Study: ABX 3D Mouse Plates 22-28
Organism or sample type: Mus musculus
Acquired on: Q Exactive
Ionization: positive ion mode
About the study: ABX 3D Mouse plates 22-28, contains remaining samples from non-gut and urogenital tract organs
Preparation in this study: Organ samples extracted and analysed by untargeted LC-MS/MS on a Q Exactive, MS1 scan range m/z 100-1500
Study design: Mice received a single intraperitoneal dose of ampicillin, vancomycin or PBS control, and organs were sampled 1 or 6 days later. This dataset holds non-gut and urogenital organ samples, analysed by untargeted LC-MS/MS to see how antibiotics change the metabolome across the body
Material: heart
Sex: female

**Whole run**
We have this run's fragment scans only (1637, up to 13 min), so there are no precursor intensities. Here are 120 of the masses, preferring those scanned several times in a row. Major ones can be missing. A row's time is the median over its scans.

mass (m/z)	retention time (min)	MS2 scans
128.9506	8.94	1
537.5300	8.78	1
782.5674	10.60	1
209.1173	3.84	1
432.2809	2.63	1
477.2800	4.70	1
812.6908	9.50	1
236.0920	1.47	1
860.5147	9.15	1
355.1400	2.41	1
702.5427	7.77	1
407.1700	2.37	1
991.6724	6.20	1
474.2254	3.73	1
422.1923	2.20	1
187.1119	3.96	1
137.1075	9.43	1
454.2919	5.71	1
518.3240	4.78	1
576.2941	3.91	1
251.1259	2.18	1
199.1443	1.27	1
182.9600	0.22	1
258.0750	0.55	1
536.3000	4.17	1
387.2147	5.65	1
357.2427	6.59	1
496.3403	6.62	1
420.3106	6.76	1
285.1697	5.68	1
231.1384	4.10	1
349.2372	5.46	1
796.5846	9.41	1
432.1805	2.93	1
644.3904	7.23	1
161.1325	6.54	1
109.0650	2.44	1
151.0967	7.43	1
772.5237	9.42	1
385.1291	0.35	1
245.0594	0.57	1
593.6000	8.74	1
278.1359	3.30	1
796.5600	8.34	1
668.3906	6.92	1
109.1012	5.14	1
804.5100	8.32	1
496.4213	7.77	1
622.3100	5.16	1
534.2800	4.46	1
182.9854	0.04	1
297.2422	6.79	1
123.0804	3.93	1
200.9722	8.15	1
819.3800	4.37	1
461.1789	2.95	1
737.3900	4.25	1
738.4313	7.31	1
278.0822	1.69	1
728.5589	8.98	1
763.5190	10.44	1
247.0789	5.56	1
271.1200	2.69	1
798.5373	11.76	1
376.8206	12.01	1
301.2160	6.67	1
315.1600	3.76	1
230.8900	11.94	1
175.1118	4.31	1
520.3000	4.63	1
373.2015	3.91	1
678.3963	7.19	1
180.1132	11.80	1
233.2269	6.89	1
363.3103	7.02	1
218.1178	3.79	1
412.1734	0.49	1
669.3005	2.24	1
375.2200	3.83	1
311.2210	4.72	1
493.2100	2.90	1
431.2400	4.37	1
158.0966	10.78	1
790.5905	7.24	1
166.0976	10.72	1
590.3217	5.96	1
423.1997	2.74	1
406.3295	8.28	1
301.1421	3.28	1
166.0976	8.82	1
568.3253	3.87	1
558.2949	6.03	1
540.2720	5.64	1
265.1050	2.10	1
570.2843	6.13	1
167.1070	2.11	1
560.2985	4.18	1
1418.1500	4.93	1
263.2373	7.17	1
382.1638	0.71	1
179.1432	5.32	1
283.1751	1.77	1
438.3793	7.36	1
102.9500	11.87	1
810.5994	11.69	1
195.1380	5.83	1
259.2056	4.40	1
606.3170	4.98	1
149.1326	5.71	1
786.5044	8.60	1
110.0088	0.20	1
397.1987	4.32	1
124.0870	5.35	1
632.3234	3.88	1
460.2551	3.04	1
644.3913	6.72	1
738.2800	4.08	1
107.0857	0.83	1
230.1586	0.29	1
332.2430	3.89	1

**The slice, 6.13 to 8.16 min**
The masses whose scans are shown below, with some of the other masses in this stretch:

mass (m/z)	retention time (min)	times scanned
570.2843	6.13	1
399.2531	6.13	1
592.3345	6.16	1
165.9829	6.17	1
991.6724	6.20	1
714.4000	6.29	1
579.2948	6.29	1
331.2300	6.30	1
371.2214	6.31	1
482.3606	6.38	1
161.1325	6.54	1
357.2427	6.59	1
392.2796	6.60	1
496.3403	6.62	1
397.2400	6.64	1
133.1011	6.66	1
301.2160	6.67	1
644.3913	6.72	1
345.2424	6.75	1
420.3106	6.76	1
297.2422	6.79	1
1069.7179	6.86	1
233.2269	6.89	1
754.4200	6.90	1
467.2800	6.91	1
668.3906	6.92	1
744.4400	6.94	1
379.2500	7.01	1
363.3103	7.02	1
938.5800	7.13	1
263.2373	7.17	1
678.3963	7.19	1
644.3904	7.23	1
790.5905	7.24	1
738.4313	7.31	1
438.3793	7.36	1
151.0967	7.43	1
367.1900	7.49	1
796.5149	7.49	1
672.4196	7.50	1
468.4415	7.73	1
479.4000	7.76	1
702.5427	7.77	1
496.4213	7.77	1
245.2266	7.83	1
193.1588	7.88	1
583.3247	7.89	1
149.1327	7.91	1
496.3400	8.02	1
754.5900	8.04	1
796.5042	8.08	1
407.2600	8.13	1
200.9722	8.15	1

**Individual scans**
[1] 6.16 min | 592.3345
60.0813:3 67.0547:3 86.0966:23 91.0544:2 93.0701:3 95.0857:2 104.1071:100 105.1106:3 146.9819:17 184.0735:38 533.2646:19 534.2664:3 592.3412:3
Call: Probably LPC 22:5, C30H52NO7P, as [M+Na]+.
Peak assignments: 592.3412 C30H52NNaO7P+ precursor; 533.2646 C27H43NaO7P+ (loss of C3H9N); 146.9819 C2H5NaO4P+; 104.1071 C5H14NO+; 86.0966 C5H12N+

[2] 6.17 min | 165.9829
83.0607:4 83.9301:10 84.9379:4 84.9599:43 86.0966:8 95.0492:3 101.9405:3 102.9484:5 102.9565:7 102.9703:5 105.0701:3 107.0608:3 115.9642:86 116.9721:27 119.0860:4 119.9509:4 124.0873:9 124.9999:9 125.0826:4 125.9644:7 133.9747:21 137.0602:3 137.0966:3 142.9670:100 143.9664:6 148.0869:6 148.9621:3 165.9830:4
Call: Likely inorganic or metal-containing ion.

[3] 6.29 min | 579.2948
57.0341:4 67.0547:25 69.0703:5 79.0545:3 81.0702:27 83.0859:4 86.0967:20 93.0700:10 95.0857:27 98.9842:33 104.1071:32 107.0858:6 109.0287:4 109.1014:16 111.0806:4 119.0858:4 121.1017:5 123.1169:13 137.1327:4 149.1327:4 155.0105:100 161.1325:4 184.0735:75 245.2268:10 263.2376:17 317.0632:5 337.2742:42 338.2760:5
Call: Fragments with one fitting formula: 123.1169 C9H15+, 109.1014 C8H13+, 107.0858 C8H11+, 104.1071 C5H14NO+, 95.0857 C7H11+, 93.0700 C7H9+, 86.0967 C5H12N+, 81.0702 C6H9+, 67.0547 C5H7+. No formula scored well. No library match.

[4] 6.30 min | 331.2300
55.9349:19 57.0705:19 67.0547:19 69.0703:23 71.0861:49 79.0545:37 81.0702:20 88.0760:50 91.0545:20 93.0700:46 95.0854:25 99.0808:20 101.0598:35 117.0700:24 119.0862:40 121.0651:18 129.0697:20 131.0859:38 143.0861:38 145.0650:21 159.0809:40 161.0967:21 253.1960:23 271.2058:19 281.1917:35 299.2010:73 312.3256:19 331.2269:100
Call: Fragments with one fitting formula: 131.0859 C10H11+, 129.0697 C10H9+, 121.0651 C8H9O+, 119.0862 C9H11+, 117.0700 C9H9+, 101.0598 C5H9O2+, 99.0808 C6H11O+, 95.0854 C7H11+, 93.0700 C7H9+, 91.0545 C7H7+, 88.0760 C4H10NO+, 81.0702 C6H9+, 79.0545 C6H7+, 71.0861 C5H11+, 69.0703 C5H9+, 67.0547 C5H7+, 57.0705 C4H9+. No formula scored well. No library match.

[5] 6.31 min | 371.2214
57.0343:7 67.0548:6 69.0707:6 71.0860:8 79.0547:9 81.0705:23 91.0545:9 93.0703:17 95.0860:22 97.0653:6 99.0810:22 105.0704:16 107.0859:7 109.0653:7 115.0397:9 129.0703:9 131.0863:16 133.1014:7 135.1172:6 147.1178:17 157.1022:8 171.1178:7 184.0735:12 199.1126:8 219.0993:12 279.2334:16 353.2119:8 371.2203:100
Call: The ion is best explained as C23H31O4+.
Peak assignments: 371.2203 C23H31O4+ precursor; 353.2119 C23H29O3+ (loss of H2O); 199.1126 C14H15O+; 171.1178 C13H15+; 157.1022 C12H13+; 147.1178 C11H15+; 135.1172 C10H15+; 133.1014 C10H13+; 131.0863 C10H11+; 129.0703 C10H9+; 115.0397 C5H7O3+; 109.0653 C7H9O+; 107.0859 C8H11+; 105.0704 C8H9+; 99.0810 C6H11O+; 97.0653 C6H9O+; 95.0860 C7H11+; 93.0703 C7H9+; 91.0545 C7H7+; 81.0705 C6H9+; 79.0547 C6H7+; 71.0860 C5H11+; 69.0707 C5H9+; 67.0548 C5H7+; 57.0343 C3H5O+

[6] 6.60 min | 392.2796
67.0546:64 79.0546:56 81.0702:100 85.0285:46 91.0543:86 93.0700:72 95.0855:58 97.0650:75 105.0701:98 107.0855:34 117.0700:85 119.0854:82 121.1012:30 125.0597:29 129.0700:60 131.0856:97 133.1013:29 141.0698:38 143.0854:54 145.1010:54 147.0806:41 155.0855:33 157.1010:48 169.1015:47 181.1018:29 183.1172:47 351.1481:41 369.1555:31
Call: C23H38NO4+; most likely C23H34O4 as [M+NH4]+. No structure assigned.
Peak assignments: 183.1172 C14H15+; 181.1018 C14H13+; 169.1015 C13H13+; 157.1010 C12H13+; 155.0855 C12H11+; 147.0806 C10H11O+; 145.1010 C11H13+; 143.0854 C11H11+; 141.0698 C11H9+; 133.1013 C10H13+; 131.0856 C10H11+; 129.0700 C10H9+; 125.0597 C7H9O2+; 121.1012 C9H13+; 119.0854 C9H11+; 117.0700 C9H9+; 107.0855 C8H11+; 105.0701 C8H9+; 97.0650 C6H9O+; 95.0855 C7H11+; 93.0700 C7H9+; 91.0543 C7H7+; 85.0285 C4H5O2+; 81.0702 C6H9+; 79.0546 C6H7+; 67.0546 C5H7+

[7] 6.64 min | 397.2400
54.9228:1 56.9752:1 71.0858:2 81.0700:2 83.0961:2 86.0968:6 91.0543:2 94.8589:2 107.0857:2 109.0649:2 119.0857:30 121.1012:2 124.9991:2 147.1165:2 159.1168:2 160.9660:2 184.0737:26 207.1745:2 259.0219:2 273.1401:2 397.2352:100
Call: Fragments with one fitting formula: 159.1168 C12H15+, 147.1165 C11H15+, 121.1012 C9H13+, 119.0857 C9H11+, 109.0649 C7H9O+, 107.0857 C8H11+, 91.0543 C7H7+, 86.0968 C5H12N+, 81.0700 C6H9+, 71.0858 C5H11+. No formula scored well. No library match.

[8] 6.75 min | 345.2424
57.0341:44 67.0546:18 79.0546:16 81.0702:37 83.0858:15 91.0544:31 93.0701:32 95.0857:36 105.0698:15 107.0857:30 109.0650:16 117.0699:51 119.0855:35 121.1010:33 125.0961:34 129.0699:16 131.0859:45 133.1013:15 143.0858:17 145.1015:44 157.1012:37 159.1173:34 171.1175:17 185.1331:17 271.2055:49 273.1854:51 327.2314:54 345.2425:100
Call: Ion formula C22H33O3+; adduct and structure open.
Peak assignments: 345.2425 C22H33O3+ precursor; 327.2314 C22H31O2+ (loss of H2O); 273.1854 C18H25O2+ (loss of C4H8O); 271.2055 C19H27O+ (loss of C3H6O2); 185.1331 C14H17+; 171.1175 C13H15+; 159.1173 C12H15+; 157.1012 C12H13+; 145.1015 C11H13+; 143.0858 C11H11+; 133.1013 C10H13+; 131.0859 C10H11+; 129.0699 C10H9+; 125.0961 C8H13O+; 121.1010 C9H13+; 119.0855 C9H11+; 117.0699 C9H9+; 109.0650 C7H9O+; 107.0857 C8H11+; 105.0698 C8H9+; 95.0857 C7H11+; 93.0701 C7H9+; 91.0544 C7H7+; 83.0858 C6H11+; 81.0702 C6H9+; 79.0546 C6H7+; 67.0546 C5H7+; 57.0341 C3H5O+

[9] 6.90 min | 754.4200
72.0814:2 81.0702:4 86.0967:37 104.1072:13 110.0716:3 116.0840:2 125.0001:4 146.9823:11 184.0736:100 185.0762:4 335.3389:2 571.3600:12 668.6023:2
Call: Fragments with one fitting formula: 104.1072 C5H14NO+, 86.0967 C5H12N+. No formula scored well. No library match.

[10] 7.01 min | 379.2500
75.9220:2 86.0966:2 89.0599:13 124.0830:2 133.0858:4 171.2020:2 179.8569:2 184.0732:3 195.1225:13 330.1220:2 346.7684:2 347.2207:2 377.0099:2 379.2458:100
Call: Fragments with one fitting formula: 89.0599 C4H9O2+, 86.0966 C5H12N+. No formula scored well. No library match.

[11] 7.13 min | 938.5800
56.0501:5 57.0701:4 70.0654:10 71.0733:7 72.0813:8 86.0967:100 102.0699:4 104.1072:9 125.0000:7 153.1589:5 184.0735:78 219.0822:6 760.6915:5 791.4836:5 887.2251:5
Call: Fragments with one fitting formula: 104.1072 C5H14NO+, 86.0967 C5H12N+, 72.0813 C4H10N+, 70.0654 C4H8N+. No formula scored well. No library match.

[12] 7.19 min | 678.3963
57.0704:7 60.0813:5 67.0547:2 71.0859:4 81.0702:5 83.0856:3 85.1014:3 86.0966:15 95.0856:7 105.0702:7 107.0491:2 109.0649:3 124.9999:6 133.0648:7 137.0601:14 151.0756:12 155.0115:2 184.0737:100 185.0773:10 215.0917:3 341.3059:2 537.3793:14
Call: Ion formula C33H61NO11P+; adduct and structure open.
Peak assignments: 537.3793 C31H53O7+; 184.0737 C5H15NO4P+; 151.0756 C9H11O2+; 137.0601 C8H9O2+; 133.0648 C9H9O+; 124.9999 C2H6O4P+; 105.0702 C8H9+; 95.0856 C7H11+; 86.0966 C5H12N+; 81.0702 C6H9+; 71.0859 C5H11+; 60.0813 C3H10N+; 57.0704 C4H9+

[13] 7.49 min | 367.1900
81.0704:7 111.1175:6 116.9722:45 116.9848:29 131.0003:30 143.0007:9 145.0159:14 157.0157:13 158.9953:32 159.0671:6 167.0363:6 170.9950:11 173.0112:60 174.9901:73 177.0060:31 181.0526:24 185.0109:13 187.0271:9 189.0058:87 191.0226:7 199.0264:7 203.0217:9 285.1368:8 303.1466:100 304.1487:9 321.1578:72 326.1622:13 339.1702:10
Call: Fragments with one fitting formula: 111.1175 C8H15+, 81.0704 C6H9+. No formula scored well. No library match.

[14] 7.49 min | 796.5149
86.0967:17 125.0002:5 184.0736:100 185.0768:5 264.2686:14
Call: Tentative composition C43H75NO10P+. This scan alone may not settle the call.
Peak assignments: 264.2686 C18H34N+; 184.0736 C5H15NO4P+; 125.0002 C2H6O4P+; 86.0967 C5H12N+

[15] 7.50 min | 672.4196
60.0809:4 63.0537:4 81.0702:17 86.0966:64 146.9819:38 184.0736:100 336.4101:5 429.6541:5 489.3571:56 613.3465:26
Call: Tentative composition C33H64NNaO9P+.
Peak assignments: 613.3465 C30H55NaO9P+ (loss of C3H9N); 146.9819 C2H5NaO4P+; 86.0966 C5H12N+; 81.0702 C6H9+

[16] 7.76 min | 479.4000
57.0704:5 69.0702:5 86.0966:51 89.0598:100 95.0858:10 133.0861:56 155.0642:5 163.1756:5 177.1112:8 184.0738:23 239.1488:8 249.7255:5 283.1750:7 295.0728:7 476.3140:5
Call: Fragments with one fitting formula: 133.0861 C6H13O3+, 95.0858 C7H11+, 89.0598 C4H9O2+, 86.0966 C5H12N+, 57.0704 C4H9+. No formula scored well. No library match.

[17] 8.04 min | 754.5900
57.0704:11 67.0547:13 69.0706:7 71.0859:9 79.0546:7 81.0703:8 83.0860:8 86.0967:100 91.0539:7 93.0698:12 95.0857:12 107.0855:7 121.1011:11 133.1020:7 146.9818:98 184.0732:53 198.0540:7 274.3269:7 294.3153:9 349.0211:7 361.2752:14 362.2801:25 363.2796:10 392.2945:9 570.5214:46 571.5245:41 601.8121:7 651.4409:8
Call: Fragments with one fitting formula: 133.1020 C10H13+, 121.1011 C9H13+, 107.0855 C8H11+, 95.0857 C7H11+, 93.0698 C7H9+, 91.0539 C7H7+, 86.0967 C5H12N+, 83.0860 C6H11+, 81.0703 C6H9+, 79.0546 C6H7+, 71.0859 C5H11+, 69.0706 C5H9+, 67.0547 C5H7+, 57.0704 C4H9+. No formula scored well. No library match.

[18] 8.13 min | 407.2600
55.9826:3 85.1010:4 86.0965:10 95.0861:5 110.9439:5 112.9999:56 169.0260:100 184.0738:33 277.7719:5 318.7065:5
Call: Fragments with one fitting formula: 95.0861 C7H11+, 86.0965 C5H12N+. No formula scored well. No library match.

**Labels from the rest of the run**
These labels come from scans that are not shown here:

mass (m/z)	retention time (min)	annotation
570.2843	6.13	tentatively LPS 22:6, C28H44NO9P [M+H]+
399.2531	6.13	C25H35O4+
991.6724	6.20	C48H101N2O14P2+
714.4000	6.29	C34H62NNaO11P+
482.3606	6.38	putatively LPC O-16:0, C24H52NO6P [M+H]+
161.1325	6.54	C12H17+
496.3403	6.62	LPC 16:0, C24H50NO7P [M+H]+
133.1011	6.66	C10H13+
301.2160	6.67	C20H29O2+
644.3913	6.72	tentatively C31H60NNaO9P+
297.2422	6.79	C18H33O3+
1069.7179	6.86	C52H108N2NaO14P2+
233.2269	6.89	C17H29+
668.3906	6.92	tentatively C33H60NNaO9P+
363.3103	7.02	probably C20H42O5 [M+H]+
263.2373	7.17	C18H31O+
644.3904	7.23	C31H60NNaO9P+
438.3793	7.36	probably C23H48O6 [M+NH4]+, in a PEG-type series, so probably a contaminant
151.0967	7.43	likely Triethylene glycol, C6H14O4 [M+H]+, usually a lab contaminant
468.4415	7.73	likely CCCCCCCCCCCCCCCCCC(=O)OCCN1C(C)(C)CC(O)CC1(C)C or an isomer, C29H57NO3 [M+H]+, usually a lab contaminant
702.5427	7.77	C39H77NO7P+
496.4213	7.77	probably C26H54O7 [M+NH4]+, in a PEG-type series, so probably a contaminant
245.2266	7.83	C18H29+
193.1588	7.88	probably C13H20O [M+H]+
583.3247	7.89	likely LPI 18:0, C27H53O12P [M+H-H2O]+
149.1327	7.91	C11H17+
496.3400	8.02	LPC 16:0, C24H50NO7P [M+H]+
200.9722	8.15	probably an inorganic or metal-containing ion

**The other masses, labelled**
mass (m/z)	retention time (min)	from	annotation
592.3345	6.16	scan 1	likely LPC 22:5, C30H52NO7P [M+Na]+
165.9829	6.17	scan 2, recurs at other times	probably an inorganic or metal-containing ion (perhaps background, or a peak's tail)
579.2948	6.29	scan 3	no label
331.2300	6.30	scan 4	no label
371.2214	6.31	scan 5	C23H31O4+
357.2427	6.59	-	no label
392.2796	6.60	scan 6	probably C23H34O4 [M+NH4]+
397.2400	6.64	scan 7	no label
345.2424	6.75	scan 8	C22H33O3+
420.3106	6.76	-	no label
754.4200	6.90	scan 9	no label
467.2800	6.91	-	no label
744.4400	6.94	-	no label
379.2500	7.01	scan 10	no label
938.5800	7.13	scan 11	no label
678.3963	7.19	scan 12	C33H61NO11P+
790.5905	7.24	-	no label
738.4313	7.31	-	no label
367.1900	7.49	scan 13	no label
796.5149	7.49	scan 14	tentatively C43H75NO10P+
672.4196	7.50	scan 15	tentatively C33H64NNaO9P+
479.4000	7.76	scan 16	no label
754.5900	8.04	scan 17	no label
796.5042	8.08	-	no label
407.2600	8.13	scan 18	no label